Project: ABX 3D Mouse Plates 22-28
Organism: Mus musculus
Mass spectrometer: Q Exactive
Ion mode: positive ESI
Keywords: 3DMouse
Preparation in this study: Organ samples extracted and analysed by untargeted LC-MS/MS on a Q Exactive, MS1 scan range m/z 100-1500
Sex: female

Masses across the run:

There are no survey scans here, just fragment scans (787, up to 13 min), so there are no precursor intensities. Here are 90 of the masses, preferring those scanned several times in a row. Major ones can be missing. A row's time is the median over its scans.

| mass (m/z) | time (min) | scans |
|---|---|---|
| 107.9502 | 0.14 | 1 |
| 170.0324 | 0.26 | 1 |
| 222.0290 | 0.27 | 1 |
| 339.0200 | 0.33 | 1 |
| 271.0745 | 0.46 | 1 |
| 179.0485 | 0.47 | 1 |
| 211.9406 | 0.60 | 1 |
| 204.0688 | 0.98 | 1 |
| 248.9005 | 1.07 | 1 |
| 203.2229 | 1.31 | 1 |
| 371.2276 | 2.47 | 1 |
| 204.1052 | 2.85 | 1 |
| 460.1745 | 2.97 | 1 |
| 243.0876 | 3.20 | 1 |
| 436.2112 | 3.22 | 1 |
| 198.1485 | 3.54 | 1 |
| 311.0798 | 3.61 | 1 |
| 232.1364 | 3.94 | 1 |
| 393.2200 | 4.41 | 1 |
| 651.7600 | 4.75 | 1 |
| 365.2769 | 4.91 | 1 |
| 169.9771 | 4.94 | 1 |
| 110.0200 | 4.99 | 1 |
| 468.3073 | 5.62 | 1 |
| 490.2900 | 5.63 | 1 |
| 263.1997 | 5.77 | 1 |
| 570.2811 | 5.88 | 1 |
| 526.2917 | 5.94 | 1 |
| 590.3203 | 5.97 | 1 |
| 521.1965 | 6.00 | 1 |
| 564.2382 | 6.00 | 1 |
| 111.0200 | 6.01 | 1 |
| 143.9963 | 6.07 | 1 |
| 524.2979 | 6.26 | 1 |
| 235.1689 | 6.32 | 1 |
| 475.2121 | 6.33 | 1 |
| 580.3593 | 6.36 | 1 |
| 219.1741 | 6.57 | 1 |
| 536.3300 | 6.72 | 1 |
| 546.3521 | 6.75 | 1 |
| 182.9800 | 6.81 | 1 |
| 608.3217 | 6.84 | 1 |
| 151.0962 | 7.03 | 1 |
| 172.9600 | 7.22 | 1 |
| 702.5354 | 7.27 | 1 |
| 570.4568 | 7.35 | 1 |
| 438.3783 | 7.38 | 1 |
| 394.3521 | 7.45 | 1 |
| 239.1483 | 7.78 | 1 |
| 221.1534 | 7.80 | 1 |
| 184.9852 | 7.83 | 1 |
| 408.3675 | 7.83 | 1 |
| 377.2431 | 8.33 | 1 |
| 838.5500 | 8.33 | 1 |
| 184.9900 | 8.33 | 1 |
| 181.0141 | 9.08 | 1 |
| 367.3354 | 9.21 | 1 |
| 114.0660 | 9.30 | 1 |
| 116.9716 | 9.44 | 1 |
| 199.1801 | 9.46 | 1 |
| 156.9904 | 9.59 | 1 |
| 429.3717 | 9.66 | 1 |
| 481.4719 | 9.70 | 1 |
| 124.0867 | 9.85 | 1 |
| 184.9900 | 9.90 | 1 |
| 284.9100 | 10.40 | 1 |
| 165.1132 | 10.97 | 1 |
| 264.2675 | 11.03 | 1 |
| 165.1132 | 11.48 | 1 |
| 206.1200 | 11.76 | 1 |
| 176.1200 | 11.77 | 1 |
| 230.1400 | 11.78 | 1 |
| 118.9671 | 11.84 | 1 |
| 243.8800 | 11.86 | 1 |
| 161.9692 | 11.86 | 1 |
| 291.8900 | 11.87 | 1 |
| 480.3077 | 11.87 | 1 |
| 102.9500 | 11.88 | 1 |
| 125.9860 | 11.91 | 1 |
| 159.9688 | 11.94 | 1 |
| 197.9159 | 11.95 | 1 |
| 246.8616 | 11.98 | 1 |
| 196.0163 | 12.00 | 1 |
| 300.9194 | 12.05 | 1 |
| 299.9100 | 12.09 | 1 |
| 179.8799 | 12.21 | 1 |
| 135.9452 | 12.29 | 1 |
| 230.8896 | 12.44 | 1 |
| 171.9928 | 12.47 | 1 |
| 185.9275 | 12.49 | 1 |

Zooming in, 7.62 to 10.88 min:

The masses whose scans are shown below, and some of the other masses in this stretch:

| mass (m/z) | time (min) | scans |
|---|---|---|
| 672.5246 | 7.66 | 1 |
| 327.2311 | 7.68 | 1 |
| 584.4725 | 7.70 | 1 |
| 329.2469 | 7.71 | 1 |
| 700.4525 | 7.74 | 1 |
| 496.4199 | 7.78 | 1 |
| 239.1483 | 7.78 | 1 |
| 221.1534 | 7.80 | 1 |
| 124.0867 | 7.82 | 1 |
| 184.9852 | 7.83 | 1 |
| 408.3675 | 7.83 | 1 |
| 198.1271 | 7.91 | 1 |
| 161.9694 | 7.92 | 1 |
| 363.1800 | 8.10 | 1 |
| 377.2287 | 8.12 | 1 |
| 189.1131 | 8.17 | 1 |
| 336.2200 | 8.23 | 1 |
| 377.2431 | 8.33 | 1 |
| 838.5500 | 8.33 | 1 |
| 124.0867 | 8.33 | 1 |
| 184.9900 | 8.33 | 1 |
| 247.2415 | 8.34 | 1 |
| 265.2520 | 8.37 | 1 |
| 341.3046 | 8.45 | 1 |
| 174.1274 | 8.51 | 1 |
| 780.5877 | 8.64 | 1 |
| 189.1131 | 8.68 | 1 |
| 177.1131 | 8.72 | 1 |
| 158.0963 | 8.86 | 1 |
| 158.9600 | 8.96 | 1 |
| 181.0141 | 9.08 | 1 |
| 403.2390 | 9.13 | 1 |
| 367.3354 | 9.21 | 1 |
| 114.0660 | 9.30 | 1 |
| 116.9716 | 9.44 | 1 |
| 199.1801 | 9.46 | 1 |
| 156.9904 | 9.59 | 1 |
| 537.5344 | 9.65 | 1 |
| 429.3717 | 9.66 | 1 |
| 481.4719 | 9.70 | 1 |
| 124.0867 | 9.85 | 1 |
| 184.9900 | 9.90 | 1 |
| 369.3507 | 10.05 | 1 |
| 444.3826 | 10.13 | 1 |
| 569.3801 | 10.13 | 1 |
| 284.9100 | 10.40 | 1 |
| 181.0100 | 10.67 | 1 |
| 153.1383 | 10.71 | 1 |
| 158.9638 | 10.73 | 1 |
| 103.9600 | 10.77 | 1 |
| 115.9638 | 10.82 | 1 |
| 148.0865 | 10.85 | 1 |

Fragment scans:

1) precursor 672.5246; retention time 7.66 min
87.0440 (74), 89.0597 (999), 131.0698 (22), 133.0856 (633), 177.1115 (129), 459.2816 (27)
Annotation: Ion C34H74NO11+, likely [M+NH4]+ of C34H70O11; structure open. Class: Organooxygen compounds.
Annotated peaks: 87.0440 C4H7O2+ | 89.0597 C4H9O2+ | 133.0856 C6H13O3+ | 177.1115 C8H17O4+
Structure candidates for C34H70O11 [M+NH4]+, most likely first: CCCCCCCCCCCCCCOCCOCCOCCOCCOCCOCCOCCOCCOCCOCCO, p=28% | CCCCCCCCCCCCC(C)OCCOCCOCCOCCOCCOCCOCCOCCOCCOCCO (in silico), p=5% | something else, p=67%

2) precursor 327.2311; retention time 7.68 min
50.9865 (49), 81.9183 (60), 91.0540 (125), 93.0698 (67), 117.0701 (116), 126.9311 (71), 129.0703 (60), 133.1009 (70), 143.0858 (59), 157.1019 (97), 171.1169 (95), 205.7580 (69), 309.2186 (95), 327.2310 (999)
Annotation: Composition C22H31O2+; not identified further.
Annotated peaks: 91.0540 C7H7+ | 93.0698 C7H9+ | 117.0701 C9H9+ | 129.0703 C10H9+ (loss of C12H22O2) | 133.1009 C10H13+ (loss of C12H18O2) | 143.0858 C11H11+ (loss of C11H20O2) | 157.1019 C12H13+ (loss of C10H18O2) | 171.1169 C13H15+ (loss of C9H16O2) | 327.2310 C22H31O2+ (precursor)
Structure candidates for C22H30O2 [M+H]+, most likely first: 3b-Hydroxydesogestrel, C#CC1(O)CCC2C3CCC4=CC(O)CCC4C3C(=C)CC21CC, p=28% | 2-Hydroxydesogestrel, C#CC1(O)CCC2C3CCC4=CCC(O)CC4C3C(=C)CC21CC, p=12% | CCC12CCC3C4CCC(=O)C=C4CCC3C1CCC21C=CCO1, p=9% | something else, p=51%

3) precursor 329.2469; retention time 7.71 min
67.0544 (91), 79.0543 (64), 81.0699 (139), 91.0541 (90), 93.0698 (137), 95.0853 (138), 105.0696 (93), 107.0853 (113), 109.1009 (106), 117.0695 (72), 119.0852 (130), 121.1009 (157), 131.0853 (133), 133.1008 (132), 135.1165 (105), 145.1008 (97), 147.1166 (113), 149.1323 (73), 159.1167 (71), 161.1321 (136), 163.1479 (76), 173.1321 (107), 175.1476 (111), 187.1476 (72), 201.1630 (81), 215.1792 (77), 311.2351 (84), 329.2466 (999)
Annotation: Composition C22H33O2+; not identified further. Class: Fatty Acyls.
Annotated peaks: 67.0544 C5H7+ | 79.0543 C6H7+ | 81.0699 C6H9+ | 91.0541 C7H7+ | 93.0698 C7H9+ | 95.0853 C7H11+ | 105.0696 C8H9+ | 107.0853 C8H11+ | 109.1009 C8H13+ | 117.0695 C9H9+ | 119.0852 C9H11+ | 121.1009 C9H13+ | 131.0853 C10H11+ (loss of C12H22O2) | 133.1008 C10H13+ (loss of C12H20O2) | 135.1165 C10H15+ (loss of C12H18O2) | 145.1008 C11H13+ (loss of C11H20O2) | 147.1166 C11H15+ (loss of C11H18O2) | 149.1323 C11H17+ (loss of C11H16O2) | 159.1167 C12H15+ (loss of C10H18O2) | 161.1321 C12H17+ (loss of C10H16O2) | 163.1479 C12H19+ (loss of C10H14O2) | 173.1321 C13H17+ (loss of C9H16O2) | 175.1476 C13H19+ (loss of C9H14O2) | 187.1476 C14H19+ (loss of C8H14O2) | 201.1630 C15H21+ (loss of C7H12O2) | 215.1792 C16H23+ (loss of C6H10O2) | 329.2466 C22H33O2+ (precursor)

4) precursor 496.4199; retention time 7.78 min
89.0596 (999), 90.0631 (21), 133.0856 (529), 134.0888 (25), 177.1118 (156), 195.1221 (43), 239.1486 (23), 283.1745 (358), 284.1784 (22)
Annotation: Ion C26H58NO7+, likely [M+NH4]+ of C26H54O7; structure open. Class: Organooxygen compounds.
Annotated peaks: 195.1221 C8H19O5+ | 283.1745 C12H27O7+

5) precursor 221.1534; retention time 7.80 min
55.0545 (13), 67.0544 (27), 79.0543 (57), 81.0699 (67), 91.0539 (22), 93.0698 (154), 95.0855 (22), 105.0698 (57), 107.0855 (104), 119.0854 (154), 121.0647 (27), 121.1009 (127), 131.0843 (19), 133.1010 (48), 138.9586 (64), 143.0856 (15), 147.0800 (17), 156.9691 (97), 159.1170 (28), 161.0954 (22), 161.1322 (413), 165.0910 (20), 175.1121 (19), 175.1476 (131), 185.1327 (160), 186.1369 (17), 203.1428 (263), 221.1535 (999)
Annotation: Composition C14H21O2+; not identified further.
Annotated peaks: 67.0544 C5H7+ (loss of C9H14O2) | 79.0543 C6H7+ (loss of C8H14O2) | 81.0699 C6H9+ (loss of C8H12O2) | 91.0539 C7H7+ (loss of C7H14O2) | 93.0698 C7H9+ (loss of C7H12O2) | 95.0855 C7H11+ (loss of C7H10O2) | 105.0698 C8H9+ (loss of C6H12O2) | 107.0855 C8H11+ (loss of C6H10O2) | 119.0854 C9H11+ (loss of C5H10O2) | 121.0647 C8H9O+ (loss of C6H12O) | 121.1009 C9H13+ (loss of C5H8O2) | 133.1010 C10H13+ (loss of C4H8O2) | 147.0800 C10H11O+ (loss of C4H10O) | 159.1170 C12H15+ (loss of C2H6O2) | 161.0954 C11H13O+ (loss of C3H8O) | 161.1322 C12H17+ (loss of C2H4O2) | 165.0910 C10H13O2+ (loss of C4H8) | 175.1121 C12H15O+ (loss of C2H6O) | 175.1476 C13H19+ (loss of CH2O2) | 185.1327 C14H17+ (loss of 2 H2O) | 203.1428 C14H19O+ (loss of H2O) | 221.1535 C14H21O2+ (precursor)

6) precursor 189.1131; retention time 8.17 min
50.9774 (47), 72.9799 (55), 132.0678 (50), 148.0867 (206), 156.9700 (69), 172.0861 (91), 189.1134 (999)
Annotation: Composition C10H13N4+; not identified further.
Annotated peaks: 132.0678 C8H8N2+• | 148.0867 C8H10N3+ (loss of C2H3N) | 172.0861 C10H10N3+ (loss of NH3) | 189.1134 C10H13N4+ (precursor)

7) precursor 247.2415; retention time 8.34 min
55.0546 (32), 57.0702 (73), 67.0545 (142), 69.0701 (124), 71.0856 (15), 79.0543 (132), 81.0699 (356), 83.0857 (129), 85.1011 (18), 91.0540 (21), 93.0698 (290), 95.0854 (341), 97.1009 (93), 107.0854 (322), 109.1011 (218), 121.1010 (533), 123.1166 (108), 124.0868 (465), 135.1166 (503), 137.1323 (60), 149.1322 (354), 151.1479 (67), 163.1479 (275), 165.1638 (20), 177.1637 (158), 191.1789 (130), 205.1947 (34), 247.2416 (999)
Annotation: Composition C18H31+; not identified further.
Annotated peaks: 55.0546 C4H7+ (loss of C14H24) | 57.0702 C4H9+ (loss of C14H22) | 67.0545 C5H7+ (loss of C13H24) | 69.0701 C5H9+ (loss of C13H22) | 79.0543 C6H7+ (loss of C12H24) | 81.0699 C6H9+ (loss of C12H22) | 83.0857 C6H11+ (loss of C12H20) | 93.0698 C7H9+ (loss of C11H22) | 95.0854 C7H11+ (loss of C11H20) | 97.1009 C7H13+ (loss of C11H18) | 107.0854 C8H11+ (loss of C10H20) | 109.1011 C8H13+ (loss of C10H18) | 121.1010 C9H13+ (loss of C9H18) | 123.1166 C9H15+ (loss of C9H16) | 135.1166 C10H15+ (loss of C8H16) | 137.1323 C10H17+ (loss of C8H14) | 149.1322 C11H17+ (loss of C7H14) | 151.1479 C11H19+ (loss of C7H12) | 163.1479 C12H19+ (loss of C6H12) | 177.1637 C13H21+ (loss of C5H10) | 191.1789 C14H23+ (loss of C4H8) | 205.1947 C15H25+ (loss of C3H6) | 247.2416 C18H31+ (precursor)

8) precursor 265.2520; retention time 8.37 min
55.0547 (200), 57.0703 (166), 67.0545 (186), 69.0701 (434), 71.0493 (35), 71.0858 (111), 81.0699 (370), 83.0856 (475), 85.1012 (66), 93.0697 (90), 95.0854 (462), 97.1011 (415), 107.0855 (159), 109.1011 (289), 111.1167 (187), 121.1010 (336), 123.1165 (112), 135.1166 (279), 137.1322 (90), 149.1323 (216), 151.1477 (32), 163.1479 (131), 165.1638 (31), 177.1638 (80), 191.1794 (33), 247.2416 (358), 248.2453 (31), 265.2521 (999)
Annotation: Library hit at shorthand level: FA 18:1 | C18H34O2 | [M+H-H2O]+. Class: fatty acid.
Annotated peaks: 55.0547 C4H7+ | 57.0703 C4H9+ | 67.0545 C5H7+ (loss of C13H26O) | 69.0701 C5H9+ (loss of C13H24O) | 71.0493 C4H7O+ (loss of C14H26) | 71.0858 C5H11+ (loss of C13H22O) | 81.0699 C6H9+ (loss of C12H24O) | 83.0856 C6H11+ (loss of C12H22O) | 85.1012 C6H13+ (loss of C12H20O) | 93.0697 C7H9+ (loss of C11H24O) | 95.0854 C7H11+ (loss of C11H22O) | 97.1011 C7H13+ (loss of C11H20O) | 107.0855 C8H11+ (loss of C10H22O) | 109.1011 C8H13+ (loss of C10H20O) | 111.1167 C8H15+ (loss of C10H18O) | 121.1010 C9H13+ (loss of C9H20O) | 123.1165 C9H15+ (loss of C9H18O) | 135.1166 C10H15+ (loss of C8H18O) | 137.1322 C10H17+ (loss of C8H16O) | 149.1323 C11H17+ (loss of C7H16O) | 151.1477 C11H19+ (loss of C7H14O) | 163.1479 C12H19+ (loss of C6H14O) | 165.1638 C12H21+ (loss of C6H12O) | 177.1638 C13H21+ (loss of C5H12O) | 191.1794 C14H23+ (loss of C4H10O) | 247.2416 C18H31+ (loss of H2O) | 265.2521 C18H33O+ (precursor)

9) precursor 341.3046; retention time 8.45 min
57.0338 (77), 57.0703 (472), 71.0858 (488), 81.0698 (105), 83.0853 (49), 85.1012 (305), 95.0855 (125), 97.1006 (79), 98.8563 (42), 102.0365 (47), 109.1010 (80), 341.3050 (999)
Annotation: Composition C21H41O3+; not identified further. Class: Glycerolipids.
Annotated peaks: 57.0338 C3H5O+ | 57.0703 C4H9+ | 71.0858 C5H11+ | 81.0698 C6H9+ | 83.0853 C6H11+ | 85.1012 C6H13+ | 95.0855 C7H11+ | 97.1006 C7H13+ | 109.1010 C8H13+ | 341.3050 C21H41O3+ (precursor)

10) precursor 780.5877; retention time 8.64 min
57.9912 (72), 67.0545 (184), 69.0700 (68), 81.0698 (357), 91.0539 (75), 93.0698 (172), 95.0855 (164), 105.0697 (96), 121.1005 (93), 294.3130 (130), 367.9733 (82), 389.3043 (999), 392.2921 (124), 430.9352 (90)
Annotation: Composition C45H83NO7P+; not identified further. Class: Glycerophospholipids.
Annotated peaks: 67.0545 C5H7+ | 69.0700 C5H9+ | 81.0698 C6H9+ | 91.0539 C7H7+ | 93.0698 C7H9+ | 95.0855 C7H11+ | 105.0697 C8H9+ | 121.1005 C9H13+ | 389.3043 C25H41O3+ | 392.2921 C20H43NO4P+

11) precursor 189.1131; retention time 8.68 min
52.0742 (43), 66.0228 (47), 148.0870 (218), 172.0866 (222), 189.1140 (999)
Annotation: Composition C10H13N4+; not identified further.
Annotated peaks: 148.0870 C8H10N3+ (loss of C2H3N) | 172.0866 C10H10N3+ (loss of NH3) | 189.1140 C10H13N4+ (precursor)

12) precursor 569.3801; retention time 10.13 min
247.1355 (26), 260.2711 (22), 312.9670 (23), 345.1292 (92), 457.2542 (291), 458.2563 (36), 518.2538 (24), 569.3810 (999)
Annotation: Ion C33H54NaO6+, likely [M+Na]+ of C33H54O6; structure open. Class: Benzene and substituted derivatives.
Annotated peaks: 345.1292 C17H22NaO6+ | 457.2542 C25H38NaO6+ (loss of C8H16) | 569.3810 C33H54NaO6+ (precursor)
Structure candidates for C33H54O6 [M+Na]+, most likely first: Tris(2-ethylhexyl)trimellitate, CCCCC(CC)COC(=O)c1ccc(C(=O)OCC(CC)CCCC)c(C(=O)OCC(CC)CCCC)c1, p=19% | trioctyl benzene-1,2,4-tricarboxylate, CCCCCCCCOC(=O)c1ccc(C(=O)OCCCCCCCC)c(C(=O)OCCCCCCCC)c1, p=17% | trioctan-2-yl benzene-1,2,4-tricarboxylate, CCCCCCC(C)OC(=O)c1ccc(C(=O)OC(C)CCCCCC)c(C(=O)OC(C)CCCCCC)c1, p=8% | tris(6-methylheptyl) benzene-1,2,4-tricarboxylate, CC(C)CCCCCOC(=O)c1ccc(C(=O)OCCCCCC(C)C)c(C(=O)OCCCCCC(C)C)c1, p=7% | something else, p=49%

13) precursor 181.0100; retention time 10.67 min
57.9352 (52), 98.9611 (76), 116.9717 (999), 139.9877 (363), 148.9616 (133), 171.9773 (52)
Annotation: Likely inorganic or metal-containing ion.

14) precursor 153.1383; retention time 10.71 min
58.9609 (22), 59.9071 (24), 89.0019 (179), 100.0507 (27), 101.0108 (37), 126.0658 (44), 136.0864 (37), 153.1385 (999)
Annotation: Best ion formula, uncertain: C9H17N2+. A better scan would help confirm this.

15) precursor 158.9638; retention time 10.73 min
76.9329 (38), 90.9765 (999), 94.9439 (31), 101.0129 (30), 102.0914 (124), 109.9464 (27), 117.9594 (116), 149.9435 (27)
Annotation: Likely salt cluster ion.

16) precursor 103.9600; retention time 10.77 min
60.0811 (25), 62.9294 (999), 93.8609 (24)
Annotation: Likely inorganic or metal-containing ion. A better scan would help confirm this.

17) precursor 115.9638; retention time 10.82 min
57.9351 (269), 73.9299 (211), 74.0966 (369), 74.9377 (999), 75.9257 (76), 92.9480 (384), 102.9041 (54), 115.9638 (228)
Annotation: Likely inorganic or metal-containing ion.

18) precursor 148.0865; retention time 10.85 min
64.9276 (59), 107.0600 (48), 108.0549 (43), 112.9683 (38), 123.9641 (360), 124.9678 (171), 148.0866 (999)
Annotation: Best ion formula, uncertain: C8H10N3+.

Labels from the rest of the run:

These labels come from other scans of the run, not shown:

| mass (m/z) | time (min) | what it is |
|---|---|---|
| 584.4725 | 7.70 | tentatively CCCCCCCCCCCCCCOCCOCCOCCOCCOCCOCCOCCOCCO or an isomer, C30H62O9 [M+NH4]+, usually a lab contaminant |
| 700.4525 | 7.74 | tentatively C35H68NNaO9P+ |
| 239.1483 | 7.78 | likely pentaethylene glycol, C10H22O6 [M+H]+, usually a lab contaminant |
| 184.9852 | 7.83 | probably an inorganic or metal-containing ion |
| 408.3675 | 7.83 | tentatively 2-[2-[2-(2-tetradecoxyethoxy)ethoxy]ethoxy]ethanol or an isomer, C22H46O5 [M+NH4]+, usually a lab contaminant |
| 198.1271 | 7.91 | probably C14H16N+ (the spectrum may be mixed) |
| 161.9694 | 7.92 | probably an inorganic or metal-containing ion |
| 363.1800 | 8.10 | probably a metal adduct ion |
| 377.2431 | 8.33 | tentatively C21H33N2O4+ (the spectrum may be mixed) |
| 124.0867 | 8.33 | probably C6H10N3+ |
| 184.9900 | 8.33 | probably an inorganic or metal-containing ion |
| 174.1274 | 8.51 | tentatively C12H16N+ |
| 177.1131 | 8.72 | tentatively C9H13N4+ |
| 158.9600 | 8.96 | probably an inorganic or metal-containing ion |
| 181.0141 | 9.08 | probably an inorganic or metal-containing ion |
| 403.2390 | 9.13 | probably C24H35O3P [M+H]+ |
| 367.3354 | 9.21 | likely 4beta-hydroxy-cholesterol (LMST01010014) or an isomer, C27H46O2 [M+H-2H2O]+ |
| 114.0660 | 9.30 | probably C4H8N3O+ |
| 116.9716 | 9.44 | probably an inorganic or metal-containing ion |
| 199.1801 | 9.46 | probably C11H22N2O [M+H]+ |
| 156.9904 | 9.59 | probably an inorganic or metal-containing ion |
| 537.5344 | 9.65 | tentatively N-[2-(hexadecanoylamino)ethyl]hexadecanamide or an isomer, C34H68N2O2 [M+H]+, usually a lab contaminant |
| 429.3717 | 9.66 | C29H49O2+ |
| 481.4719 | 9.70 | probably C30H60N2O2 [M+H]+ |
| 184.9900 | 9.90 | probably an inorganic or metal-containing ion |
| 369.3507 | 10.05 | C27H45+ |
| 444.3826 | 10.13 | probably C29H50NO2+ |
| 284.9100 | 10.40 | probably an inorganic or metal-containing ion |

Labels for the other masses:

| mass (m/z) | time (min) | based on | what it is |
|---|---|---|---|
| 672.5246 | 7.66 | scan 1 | probably C34H70O11 [M+NH4]+ |
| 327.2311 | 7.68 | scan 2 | C22H31O2+ |
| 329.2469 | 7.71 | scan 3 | C22H33O2+ |
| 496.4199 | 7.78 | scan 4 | probably C26H54O7 [M+NH4]+, in a PEG-type series, so probably a contaminant |
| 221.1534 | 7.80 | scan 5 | C14H21O2+ |
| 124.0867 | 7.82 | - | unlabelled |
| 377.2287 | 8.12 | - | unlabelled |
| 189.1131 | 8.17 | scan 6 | C10H13N4+ |
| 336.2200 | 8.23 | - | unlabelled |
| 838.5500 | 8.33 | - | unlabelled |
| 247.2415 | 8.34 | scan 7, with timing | probably [M+H-2H2O]+ of the molecule that gives 265.2520 (putatively FA 18:1) |
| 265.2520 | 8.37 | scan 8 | putatively FA 18:1, C18H34O2 [M+H-H2O]+ |
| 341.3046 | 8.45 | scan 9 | C21H41O3+ |
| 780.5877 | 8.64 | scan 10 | C45H83NO7P+ |
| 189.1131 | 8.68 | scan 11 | C10H13N4+ |
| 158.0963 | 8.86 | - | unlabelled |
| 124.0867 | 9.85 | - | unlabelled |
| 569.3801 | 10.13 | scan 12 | probably C33H54O6 [M+Na]+ |
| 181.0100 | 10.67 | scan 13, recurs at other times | probably an inorganic or metal-containing ion (perhaps background, or a peak's tail) |
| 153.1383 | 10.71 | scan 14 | tentatively C9H17N2+ |
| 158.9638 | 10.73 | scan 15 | probably a salt cluster ion |
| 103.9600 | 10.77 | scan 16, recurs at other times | probably an inorganic or metal-containing ion (perhaps background, or a peak's tail) |
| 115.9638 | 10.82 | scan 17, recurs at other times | probably an inorganic or metal-containing ion (perhaps background, or a peak's tail) |
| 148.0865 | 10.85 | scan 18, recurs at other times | tentatively C8H10N3+ (perhaps background, or a peak's tail) |

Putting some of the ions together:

- At 8.37 min, 2 masses probably come from one molecule, putatively FA 18:1 (C18H34O2): 265.2520 [M+H-H2O]+ and 247.2415 [M+H-2H2O]+.